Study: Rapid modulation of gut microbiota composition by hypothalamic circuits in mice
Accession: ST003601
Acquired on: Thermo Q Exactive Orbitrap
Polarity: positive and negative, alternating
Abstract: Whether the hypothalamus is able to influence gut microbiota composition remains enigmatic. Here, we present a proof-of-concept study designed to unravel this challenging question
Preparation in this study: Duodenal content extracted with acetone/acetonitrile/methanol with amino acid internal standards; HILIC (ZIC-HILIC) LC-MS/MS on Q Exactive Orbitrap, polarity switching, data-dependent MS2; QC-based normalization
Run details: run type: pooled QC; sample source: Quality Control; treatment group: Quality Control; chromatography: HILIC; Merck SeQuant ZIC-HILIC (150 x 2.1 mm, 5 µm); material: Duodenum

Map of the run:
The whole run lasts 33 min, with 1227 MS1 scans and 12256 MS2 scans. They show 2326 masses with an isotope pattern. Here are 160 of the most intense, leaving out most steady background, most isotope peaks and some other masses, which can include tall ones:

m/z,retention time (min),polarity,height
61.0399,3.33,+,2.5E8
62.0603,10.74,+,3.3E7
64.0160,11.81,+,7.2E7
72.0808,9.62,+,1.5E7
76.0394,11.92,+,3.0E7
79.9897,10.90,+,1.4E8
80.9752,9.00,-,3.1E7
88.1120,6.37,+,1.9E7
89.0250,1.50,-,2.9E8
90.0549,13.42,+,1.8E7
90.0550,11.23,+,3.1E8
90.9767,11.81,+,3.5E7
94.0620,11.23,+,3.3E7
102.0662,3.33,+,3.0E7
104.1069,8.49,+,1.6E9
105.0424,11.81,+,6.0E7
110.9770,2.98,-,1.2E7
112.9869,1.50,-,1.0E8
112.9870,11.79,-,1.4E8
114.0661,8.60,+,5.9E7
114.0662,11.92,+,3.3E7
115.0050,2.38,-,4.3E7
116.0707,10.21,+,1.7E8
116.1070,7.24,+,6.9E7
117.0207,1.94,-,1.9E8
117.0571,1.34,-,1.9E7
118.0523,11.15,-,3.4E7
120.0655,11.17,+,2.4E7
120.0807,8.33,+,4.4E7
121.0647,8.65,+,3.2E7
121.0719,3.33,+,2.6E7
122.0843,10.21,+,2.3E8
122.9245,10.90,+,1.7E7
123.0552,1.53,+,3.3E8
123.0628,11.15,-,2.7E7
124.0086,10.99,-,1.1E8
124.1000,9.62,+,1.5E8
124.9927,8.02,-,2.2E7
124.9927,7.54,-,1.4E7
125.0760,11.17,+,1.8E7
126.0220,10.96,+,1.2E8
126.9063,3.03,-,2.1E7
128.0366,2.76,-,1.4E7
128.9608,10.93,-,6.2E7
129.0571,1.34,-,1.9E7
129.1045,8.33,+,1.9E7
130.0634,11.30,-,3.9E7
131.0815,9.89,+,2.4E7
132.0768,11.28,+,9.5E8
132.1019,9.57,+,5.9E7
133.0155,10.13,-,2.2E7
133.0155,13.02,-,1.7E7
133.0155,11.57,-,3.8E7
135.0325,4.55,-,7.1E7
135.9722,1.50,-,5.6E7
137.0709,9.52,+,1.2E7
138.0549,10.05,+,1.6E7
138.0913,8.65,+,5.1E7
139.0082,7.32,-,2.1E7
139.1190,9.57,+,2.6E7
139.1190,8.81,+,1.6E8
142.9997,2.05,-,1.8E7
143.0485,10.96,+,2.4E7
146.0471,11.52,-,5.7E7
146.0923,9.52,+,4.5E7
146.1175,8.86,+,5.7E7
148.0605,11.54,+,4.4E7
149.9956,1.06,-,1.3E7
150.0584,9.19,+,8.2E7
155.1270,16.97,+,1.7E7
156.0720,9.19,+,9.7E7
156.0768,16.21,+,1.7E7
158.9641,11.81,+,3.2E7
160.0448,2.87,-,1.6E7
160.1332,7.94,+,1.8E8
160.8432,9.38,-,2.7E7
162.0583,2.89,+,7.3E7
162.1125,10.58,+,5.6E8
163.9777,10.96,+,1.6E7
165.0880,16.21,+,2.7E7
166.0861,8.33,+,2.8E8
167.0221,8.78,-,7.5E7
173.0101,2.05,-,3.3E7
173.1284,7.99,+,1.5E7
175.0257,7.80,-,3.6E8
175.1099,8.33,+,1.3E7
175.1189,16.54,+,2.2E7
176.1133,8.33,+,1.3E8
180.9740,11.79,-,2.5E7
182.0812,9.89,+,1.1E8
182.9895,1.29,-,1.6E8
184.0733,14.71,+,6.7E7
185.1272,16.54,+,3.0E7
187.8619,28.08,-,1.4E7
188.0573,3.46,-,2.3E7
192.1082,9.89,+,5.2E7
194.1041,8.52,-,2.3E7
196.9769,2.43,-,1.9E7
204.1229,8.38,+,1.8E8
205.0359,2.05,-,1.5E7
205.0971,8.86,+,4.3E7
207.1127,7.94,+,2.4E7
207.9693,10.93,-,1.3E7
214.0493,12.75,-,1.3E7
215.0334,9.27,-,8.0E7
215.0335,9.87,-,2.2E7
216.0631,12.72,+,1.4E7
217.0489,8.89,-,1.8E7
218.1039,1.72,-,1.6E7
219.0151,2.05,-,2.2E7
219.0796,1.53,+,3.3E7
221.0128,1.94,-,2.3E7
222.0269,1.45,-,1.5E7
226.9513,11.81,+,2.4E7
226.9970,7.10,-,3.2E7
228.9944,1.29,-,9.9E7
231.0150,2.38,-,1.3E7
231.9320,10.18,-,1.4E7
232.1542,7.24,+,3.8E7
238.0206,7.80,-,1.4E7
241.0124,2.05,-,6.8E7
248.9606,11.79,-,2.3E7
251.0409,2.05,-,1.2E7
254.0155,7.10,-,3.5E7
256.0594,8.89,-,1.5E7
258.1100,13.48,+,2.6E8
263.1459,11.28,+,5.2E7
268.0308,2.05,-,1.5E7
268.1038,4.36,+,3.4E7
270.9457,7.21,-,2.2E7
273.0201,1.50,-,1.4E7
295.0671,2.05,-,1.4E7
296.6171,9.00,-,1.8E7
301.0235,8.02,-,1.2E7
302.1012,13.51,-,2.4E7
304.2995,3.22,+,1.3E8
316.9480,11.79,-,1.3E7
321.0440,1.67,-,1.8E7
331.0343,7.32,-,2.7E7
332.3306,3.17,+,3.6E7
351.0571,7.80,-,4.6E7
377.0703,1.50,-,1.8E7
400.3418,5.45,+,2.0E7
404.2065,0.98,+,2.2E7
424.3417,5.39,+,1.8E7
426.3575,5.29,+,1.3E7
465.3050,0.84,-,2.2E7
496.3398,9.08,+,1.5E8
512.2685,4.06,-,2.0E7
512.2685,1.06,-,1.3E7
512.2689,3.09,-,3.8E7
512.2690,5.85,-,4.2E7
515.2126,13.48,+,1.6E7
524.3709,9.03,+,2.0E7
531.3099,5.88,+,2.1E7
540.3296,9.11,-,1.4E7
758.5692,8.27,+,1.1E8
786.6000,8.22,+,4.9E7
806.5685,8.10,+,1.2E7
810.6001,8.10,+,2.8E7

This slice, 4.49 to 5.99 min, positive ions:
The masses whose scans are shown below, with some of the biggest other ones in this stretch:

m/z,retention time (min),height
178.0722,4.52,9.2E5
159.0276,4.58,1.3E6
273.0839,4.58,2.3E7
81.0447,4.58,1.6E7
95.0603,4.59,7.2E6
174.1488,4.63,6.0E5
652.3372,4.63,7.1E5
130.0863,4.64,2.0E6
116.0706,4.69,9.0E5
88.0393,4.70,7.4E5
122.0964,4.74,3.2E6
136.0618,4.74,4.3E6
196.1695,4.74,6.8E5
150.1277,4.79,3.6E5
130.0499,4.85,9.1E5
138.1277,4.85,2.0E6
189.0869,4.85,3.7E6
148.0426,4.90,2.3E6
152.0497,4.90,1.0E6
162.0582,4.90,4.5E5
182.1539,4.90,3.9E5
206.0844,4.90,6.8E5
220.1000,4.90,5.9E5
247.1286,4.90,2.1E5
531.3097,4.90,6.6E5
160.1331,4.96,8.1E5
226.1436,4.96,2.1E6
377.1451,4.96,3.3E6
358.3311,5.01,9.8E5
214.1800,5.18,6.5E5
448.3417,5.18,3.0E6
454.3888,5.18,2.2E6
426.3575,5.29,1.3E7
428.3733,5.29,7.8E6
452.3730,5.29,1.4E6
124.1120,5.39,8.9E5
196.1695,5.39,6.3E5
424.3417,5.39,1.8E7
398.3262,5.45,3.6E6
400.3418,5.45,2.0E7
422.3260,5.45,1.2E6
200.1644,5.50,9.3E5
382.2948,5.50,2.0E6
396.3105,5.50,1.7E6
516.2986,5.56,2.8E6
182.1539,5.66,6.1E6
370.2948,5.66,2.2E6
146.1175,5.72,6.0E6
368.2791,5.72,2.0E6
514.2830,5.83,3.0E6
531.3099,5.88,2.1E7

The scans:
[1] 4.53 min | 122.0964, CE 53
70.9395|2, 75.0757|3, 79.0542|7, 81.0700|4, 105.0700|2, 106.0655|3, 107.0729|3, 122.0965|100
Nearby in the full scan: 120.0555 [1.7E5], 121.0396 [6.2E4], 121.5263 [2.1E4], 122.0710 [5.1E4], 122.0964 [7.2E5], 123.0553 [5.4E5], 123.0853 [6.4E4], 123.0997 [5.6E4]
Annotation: The ion is C8H12N+. (p = 1.00).
Assigned peaks:
m/z 79.0542 C6H7+ (loss of C2H5N)
m/z 81.0700 C6H9+ (loss of C2H3N)
m/z 105.0700 C8H9+ (loss of NH3)
m/z 106.0655 C7H8N+ (loss of CH4)
m/z 107.0729 C7H9N+•
m/z 122.0965 C8H12N+ (precursor)

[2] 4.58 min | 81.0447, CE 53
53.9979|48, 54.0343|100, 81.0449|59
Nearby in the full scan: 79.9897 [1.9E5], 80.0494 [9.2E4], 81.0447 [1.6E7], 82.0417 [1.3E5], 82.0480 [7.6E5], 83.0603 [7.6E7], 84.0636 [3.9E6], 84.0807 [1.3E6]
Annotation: C4H5N2+; most likely C4H4N2 as [M+H]+. No structure assigned. (p = 0.90).
Assigned peaks:
m/z 54.0343 C3H4N+ (loss of HCN)
m/z 81.0449 C4H5N2+ (precursor)

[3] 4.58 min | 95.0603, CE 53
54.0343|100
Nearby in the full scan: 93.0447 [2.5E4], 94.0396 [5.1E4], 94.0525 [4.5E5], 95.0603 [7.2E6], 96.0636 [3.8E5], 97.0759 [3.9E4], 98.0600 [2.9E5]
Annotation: The ion is C5H7N2+. (p = 1.00).
Assigned peaks:
m/z 54.0343 C3H4N+ (loss of C2H3N)

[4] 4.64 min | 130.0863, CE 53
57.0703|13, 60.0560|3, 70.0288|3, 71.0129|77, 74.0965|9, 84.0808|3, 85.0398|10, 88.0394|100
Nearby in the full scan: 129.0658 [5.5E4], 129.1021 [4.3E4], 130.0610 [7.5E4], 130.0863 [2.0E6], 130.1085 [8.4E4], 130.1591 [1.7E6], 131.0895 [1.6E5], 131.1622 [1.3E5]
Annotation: C6H12NO2+; most likely C6H11NO2 as [M+H]+. No structure assigned. (p = 0.95).
Assigned peaks:
m/z 57.0703 C4H9+ (loss of C2H3NO2)
m/z 71.0129 C3H3O2+ (loss of C3H9N)
m/z 74.0965 C4H12N+ (loss of C2O2)
m/z 88.0394 C3H6NO2+ (loss of C3H6)
Structure candidates for C6H11NO2 [M+H]+, most likely first:
CC(C)NC(=O)C=CO (in silico), p=0.09
3-propoxyprop-2-enamide, CCCOC=CC(N)=O, p=0.03
3-hydroxy-N-propylprop-2-enamide, CCCNC(=O)C=CO, p=0.03
other, p=0.85

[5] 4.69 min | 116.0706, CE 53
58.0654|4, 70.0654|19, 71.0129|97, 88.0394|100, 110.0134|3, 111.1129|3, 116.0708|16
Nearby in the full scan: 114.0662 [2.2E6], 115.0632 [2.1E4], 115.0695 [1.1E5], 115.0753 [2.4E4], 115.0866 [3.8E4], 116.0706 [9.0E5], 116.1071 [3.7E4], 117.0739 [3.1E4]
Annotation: C5H10NO2+; most likely C5H9NO2 as [M+H]+. No structure assigned. (p = 0.96).
Assigned peaks:
m/z 58.0654 C3H8N+ (loss of C2H2O2)
m/z 70.0654 C4H8N+ (loss of CH2O2)
m/z 71.0129 C3H3O2+ (loss of C2H7N)
m/z 88.0394 C3H6NO2+ (loss of C2H4)
m/z 116.0708 C5H10NO2+ (precursor)

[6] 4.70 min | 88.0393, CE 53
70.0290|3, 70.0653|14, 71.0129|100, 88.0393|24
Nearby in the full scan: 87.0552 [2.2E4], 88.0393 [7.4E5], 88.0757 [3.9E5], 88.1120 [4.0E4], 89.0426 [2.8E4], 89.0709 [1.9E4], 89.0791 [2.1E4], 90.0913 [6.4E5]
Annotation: The ion is C3H6NO2+. (p = 1.00).
Assigned peaks:
m/z 71.0129 C3H3O2+ (loss of NH3)
m/z 88.0393 C3H6NO2+ (precursor)

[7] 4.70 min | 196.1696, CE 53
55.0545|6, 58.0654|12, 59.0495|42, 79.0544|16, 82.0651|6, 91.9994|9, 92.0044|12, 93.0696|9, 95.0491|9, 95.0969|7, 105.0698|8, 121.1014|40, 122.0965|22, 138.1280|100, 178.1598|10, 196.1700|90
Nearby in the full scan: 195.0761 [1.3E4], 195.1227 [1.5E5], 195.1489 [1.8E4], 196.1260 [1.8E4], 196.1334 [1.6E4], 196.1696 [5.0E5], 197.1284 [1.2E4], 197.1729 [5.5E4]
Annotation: The ion is C12H22NO+. (p = 0.99).
Assigned peaks:
m/z 55.0545 C4H7+
m/z 58.0654 C3H8N+
m/z 59.0495 C3H7O+
m/z 79.0544 C6H7+
m/z 82.0651 C5H8N+
m/z 93.0696 C7H9+
m/z 95.0491 C6H7O+
m/z 105.0698 C8H9+
m/z 121.1014 C9H13+ (loss of C3H9NO)
m/z 122.0965 C8H12N+ (loss of C4H10O)
m/z 138.1280 C9H16N+ (loss of C3H6O)
m/z 178.1598 C12H20N+ (loss of H2O)
m/z 196.1700 C12H22NO+ (precursor)

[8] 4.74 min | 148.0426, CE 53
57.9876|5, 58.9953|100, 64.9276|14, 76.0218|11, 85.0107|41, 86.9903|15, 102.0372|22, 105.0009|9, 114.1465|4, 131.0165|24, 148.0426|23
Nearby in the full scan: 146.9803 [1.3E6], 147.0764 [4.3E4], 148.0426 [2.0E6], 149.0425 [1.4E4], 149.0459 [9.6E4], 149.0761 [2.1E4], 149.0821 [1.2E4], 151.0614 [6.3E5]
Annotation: The ion is C5H10NO2S+. (p = 1.00).
Assigned peaks:
m/z 58.9953 C2H3S+ (loss of C3H7NO2)
m/z 76.0218 C2H6NS+ (loss of C3H4O2)
m/z 85.0107 C4H5S+ (loss of CH5NO2)
m/z 86.9903 C3H3OS+ (loss of C2H7NO)
m/z 102.0372 C4H8NS+ (loss of CH2O2)
m/z 105.0009 C3H5O2S+ (loss of C2H5N)
m/z 131.0165 C5H7O2S+ (loss of NH3)
m/z 148.0426 C5H10NO2S+ (precursor)

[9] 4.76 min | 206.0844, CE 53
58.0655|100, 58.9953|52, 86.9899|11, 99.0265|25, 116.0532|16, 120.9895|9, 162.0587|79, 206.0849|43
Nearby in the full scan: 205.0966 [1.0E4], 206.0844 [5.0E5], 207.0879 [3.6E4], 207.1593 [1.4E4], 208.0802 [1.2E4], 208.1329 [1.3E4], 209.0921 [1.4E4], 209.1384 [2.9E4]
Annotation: The ion is C8H16NO3S+. (p = 0.94). Likely class: Carboxylic acids and derivatives.
Assigned peaks:
m/z 58.0655 C3H8N+
m/z 58.9953 C2H3S+
m/z 86.9899 C3H3OS+
m/z 99.0265 C5H7S+
m/z 116.0532 C5H10NS+ (loss of C3H6O3)
m/z 162.0587 C6H12NO2S+ (loss of C2H4O)
m/z 206.0849 C8H16NO3S+ (precursor)

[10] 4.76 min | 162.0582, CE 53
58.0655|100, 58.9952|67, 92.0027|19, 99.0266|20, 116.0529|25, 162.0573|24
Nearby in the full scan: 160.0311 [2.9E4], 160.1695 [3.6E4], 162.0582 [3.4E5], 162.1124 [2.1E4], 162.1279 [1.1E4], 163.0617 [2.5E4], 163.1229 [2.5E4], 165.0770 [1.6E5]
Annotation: Comes out with scan 9, whose fragments include this mass, so it may be a piece formed before the scan. From this scan alone: The ion is C6H12NO2S+. (p = 1.00). Likely class: Carboxylic acids and derivatives.
Assigned peaks:
m/z 58.0655 C3H8N+
m/z 58.9952 C2H3S+
m/z 99.0266 C5H7S+ (loss of CH5NO2)
m/z 116.0529 C5H10NS+ (loss of CH2O2)
m/z 162.0573 C6H12NO2S+ (precursor)

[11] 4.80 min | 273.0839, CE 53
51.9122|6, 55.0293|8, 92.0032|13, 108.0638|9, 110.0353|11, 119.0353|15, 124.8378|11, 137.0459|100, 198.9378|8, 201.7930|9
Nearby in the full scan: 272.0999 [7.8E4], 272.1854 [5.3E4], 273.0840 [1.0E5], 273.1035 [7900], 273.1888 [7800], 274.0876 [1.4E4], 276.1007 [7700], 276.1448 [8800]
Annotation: The ion is C10H9N8O2+. (p = 0.98).
Assigned peaks:
m/z 55.0293 C2H3N2+
m/z 110.0353 C4H4N3O+
m/z 119.0353 C5H3N4+
m/z 137.0459 C5H5N4O+

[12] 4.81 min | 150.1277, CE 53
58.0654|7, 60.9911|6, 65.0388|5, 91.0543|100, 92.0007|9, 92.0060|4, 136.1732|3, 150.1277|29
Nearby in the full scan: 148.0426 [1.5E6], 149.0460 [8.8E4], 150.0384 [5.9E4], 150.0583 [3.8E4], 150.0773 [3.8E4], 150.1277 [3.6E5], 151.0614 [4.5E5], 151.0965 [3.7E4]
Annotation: The ion is C10H16N+. (p = 1.00).
Assigned peaks:
m/z 58.0654 C3H8N+ (loss of C7H8)
m/z 65.0388 C5H5+ (loss of C5H11N)
m/z 91.0543 C7H7+ (loss of C3H9N)
m/z 150.1277 C10H16N+ (precursor)

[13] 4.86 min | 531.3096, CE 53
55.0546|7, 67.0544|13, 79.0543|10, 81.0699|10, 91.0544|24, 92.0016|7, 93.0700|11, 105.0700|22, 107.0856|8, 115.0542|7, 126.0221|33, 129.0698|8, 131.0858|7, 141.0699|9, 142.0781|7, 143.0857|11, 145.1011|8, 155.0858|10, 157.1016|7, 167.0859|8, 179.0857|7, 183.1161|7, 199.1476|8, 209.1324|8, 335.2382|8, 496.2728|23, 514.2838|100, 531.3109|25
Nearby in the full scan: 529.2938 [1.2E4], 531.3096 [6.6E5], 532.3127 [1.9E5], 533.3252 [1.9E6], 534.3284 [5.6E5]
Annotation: Ion formula probably C26H47N2O7S+. Another ion of the same compound would help confirm this. (p = 0.57).
Assigned peaks:
m/z 55.0546 C4H7+
m/z 67.0544 C5H7+
m/z 79.0543 C6H7+
m/z 81.0699 C6H9+
m/z 91.0544 C7H7+
m/z 93.0700 C7H9+
m/z 105.0700 C8H9+
m/z 107.0856 C8H11+
m/z 115.0542 C9H7+
m/z 126.0221 C2H8NO3S+
m/z 129.0698 C10H9+
m/z 131.0858 C10H11+
m/z 141.0699 C11H9+
m/z 143.0857 C11H11+
m/z 145.1011 C11H13+
m/z 155.0858 C12H11+
m/z 157.1016 C12H13+
m/z 183.1161 C14H15+
m/z 199.1476 C15H19+
m/z 335.2382 C24H31O+
m/z 496.2728 C26H42NO6S+ (loss of H2O + NH3)
m/z 514.2838 C26H44NO7S+ (loss of NH3)
m/z 531.3109 C26H47N2O7S+ (precursor)

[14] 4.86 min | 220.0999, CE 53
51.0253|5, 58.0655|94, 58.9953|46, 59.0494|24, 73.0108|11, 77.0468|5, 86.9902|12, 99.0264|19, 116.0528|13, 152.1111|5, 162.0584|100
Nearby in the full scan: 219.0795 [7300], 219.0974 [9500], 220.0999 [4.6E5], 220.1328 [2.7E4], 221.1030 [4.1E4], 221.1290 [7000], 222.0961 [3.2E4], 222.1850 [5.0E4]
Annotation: C9H18NO3S+; most likely C9H17NO3S as [M+H]+. No structure assigned. (p = 0.95).
Assigned peaks:
m/z 58.0655 C3H8N+
m/z 58.9953 C2H3S+
m/z 59.0494 C3H7O+
m/z 73.0108 C3H5S+
m/z 86.9902 C3H3OS+
m/z 99.0264 C5H7S+
m/z 116.0528 C5H10NS+
m/z 162.0584 C6H12NO2S+ (loss of C3H6O)

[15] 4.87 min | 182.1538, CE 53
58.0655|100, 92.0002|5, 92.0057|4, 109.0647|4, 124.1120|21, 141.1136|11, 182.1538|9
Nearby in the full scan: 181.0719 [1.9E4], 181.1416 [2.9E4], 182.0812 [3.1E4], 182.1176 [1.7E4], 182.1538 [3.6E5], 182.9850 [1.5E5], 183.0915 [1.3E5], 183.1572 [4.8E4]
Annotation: The ion is C11H20NO+. (p = 1.00).
Assigned peaks:
m/z 58.0655 C3H8N+
m/z 124.1120 C8H14N+ (loss of C3H6O)
m/z 182.1538 C11H20NO+ (precursor)

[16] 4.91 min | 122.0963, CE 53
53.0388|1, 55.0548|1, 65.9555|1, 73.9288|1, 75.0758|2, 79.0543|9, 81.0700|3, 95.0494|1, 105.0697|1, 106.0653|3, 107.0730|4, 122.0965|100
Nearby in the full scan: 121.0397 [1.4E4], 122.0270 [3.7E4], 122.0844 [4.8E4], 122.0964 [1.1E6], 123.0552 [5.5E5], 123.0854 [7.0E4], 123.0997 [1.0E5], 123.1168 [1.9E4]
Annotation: C8H12N+; most likely C8H11N as [M+H]+. No structure assigned. (p = 0.98).
Assigned peaks:
m/z 53.0388 C4H5+ (loss of C4H7N)
m/z 55.0548 C4H7+ (loss of C4H5N)
m/z 79.0543 C6H7+ (loss of C2H5N)
m/z 81.0700 C6H9+ (loss of C2H3N)
m/z 105.0697 C8H9+ (loss of NH3)
m/z 106.0653 C7H8N+ (loss of CH4)
m/z 107.0730 C7H9N+•
m/z 122.0965 C8H12N+ (precursor)
Structure candidates for C8H11N [M+H]+, most likely first:
2,4,6-Trimethylpyridine, Cc1cc(C)nc(C)c1, p=0.35
3,5-Xylidine, Cc1cc(C)cc(N)c1, p=0.04
2,3,6-trimethylpyridine, Cc1ccc(C)c(C)n1, p=0.03
other, p=0.58

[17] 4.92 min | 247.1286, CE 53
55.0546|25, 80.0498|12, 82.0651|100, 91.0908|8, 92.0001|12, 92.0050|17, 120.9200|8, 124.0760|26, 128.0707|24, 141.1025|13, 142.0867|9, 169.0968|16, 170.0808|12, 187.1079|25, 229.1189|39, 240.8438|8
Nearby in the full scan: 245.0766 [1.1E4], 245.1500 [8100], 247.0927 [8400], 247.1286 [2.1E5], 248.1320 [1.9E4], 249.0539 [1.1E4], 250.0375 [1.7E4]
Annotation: C10H19N2O5+; most likely C10H18N2O5 as [M+H]+. No structure assigned. (p = 0.97).
Assigned peaks:
m/z 55.0546 C4H7+
m/z 80.0498 C5H6N+
m/z 82.0651 C5H8N+
m/z 92.0001 C4N2O+•
m/z 124.0760 C7H10NO+
m/z 128.0707 C6H10NO2+
m/z 141.1025 C7H13N2O+
m/z 142.0867 C7H12NO2+
m/z 169.0968 C8H13N2O2+ (loss of C2H6O3)
m/z 170.0808 C8H12NO3+ (loss of C2H7NO2)
m/z 187.1079 C8H15N2O3+ (loss of C2H4O2)
m/z 229.1189 C10H17N2O4+ (loss of H2O)
Structure candidates for C10H18N2O5 [M+H]+, most likely first:
CC(=O)NCC(O)CCC(NC(C)=O)C(=O)O (in silico), p=0.13
other, p=0.87

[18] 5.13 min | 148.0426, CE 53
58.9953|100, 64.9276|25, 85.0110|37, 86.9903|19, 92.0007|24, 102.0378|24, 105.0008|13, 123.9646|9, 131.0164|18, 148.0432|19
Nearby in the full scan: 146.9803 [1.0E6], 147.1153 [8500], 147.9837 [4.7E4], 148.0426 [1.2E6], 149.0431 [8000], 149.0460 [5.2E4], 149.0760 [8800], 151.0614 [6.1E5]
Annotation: The ion is C5H10NO2S+. (p = 1.00). Likely class: Carboxylic acids and derivatives.
Assigned peaks:
m/z 58.9953 C2H3S+ (loss of C3H7NO2)
m/z 85.0110 C4H5S+ (loss of CH5NO2)
m/z 86.9903 C3H3OS+ (loss of C2H7NO)
m/z 102.0378 C4H8NS+ (loss of CH2O2)
m/z 105.0008 C3H5O2S+ (loss of C2H5N)
m/z 131.0164 C5H7O2S+ (loss of NH3)
m/z 148.0432 C5H10NO2S+ (precursor)

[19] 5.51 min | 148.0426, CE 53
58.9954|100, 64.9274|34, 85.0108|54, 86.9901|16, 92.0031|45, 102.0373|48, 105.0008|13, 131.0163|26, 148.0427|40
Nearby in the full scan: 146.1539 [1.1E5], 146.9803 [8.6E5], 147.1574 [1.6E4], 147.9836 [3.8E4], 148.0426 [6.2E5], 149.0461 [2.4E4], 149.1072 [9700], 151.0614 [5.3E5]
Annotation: The ion is C5H10NO2S+. (p = 1.00). Likely class: Carboxylic acids and derivatives.
Assigned peaks:
m/z 58.9954 C2H3S+ (loss of C3H7NO2)
m/z 85.0108 C4H5S+ (loss of CH5NO2)
m/z 86.9901 C3H3OS+ (loss of C2H7NO)
m/z 102.0373 C4H8NS+ (loss of CH2O2)
m/z 105.0008 C3H5O2S+ (loss of C2H5N)
m/z 131.0163 C5H7O2S+ (loss of NH3)
m/z 148.0427 C5H10NO2S+ (precursor)

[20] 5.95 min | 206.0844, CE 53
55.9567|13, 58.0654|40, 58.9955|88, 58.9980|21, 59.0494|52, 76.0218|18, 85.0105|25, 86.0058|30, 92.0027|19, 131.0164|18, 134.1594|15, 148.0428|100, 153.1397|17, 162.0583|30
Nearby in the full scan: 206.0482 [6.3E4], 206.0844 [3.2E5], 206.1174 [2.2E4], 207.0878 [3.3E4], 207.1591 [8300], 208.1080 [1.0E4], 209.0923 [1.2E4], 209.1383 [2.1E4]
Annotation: The ion is C8H16NO3S+. (p = 1.00).
Assigned peaks:
m/z 58.0654 C3H8N+
m/z 58.9955 C2H3S+
m/z 59.0494 C3H7O+
m/z 76.0218 C2H6NS+
m/z 85.0105 C4H5S+
m/z 86.0058 C3H4NS+
m/z 131.0164 C5H7O2S+ (loss of C3H9NO)
m/z 148.0428 C5H10NO2S+ (loss of C3H6O)
m/z 162.0583 C6H12NO2S+ (loss of C2H4O)

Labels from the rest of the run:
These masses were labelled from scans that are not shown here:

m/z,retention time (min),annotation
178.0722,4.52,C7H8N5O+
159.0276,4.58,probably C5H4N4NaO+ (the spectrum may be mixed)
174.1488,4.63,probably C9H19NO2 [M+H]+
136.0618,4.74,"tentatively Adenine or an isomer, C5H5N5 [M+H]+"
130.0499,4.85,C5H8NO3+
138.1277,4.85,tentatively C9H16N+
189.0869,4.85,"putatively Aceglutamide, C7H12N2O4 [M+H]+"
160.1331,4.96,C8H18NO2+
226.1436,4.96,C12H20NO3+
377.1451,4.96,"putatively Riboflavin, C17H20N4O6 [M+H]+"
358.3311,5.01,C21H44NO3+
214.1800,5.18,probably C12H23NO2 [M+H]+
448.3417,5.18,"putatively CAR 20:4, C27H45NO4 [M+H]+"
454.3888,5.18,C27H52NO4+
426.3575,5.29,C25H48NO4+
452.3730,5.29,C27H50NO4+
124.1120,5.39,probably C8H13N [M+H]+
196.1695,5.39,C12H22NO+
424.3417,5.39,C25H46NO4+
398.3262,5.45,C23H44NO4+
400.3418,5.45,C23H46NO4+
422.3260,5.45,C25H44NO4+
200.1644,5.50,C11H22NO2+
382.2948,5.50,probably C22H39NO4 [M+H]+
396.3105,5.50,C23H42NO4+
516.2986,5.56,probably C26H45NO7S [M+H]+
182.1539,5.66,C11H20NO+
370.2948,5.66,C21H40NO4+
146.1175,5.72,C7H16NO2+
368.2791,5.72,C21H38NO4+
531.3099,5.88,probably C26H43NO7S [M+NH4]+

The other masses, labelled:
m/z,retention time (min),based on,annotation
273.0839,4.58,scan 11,C10H9N8O2+
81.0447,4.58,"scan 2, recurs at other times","probably C4H4N2 [M+H]+ (perhaps background, or a peak's tail)"
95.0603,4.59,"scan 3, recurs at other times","C5H7N2+ (perhaps background, or a peak's tail)"
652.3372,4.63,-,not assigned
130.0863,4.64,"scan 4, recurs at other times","probably C6H11NO2 [M+H]+ (perhaps background, or a peak's tail)"
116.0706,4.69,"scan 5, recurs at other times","probably C5H9NO2 [M+H]+ (perhaps background, or a peak's tail)"
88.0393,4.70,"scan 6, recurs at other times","C3H6NO2+ (perhaps background, or a peak's tail)"
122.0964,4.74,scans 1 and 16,probably C8H11N [M+H]+
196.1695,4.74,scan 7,C12H22NO+
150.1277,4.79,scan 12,C10H16N+
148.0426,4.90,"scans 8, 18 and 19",C5H10NO2S+
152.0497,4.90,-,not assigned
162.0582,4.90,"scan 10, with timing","C6H12NO2S+, probably an in-source fragment of the molecule that gives 220.1000 (C9H17NO3S)"
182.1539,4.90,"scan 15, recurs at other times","C11H20NO+ (perhaps background, or a peak's tail)"
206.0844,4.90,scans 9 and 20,C8H16NO3S+
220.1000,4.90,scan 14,probably C9H17NO3S [M+H]+
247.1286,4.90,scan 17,probably C10H18N2O5 [M+H]+
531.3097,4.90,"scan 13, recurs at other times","tentatively C26H47N2O7S+ (perhaps background, or a peak's tail)"
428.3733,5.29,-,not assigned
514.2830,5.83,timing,probably [M+H]+ of the molecule that gives 531.3099 (C26H43NO7S)

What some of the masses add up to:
- At 4.90 min, 2 masses probably come from one molecule, C9H17NO3S: 220.1000 [M+H]+ and 162.0582 fragment.
- At 5.88 min, 2 masses probably come from one molecule, C26H43NO7S: 531.3099 [M+NH4]+ and 514.2830 [M+H]+.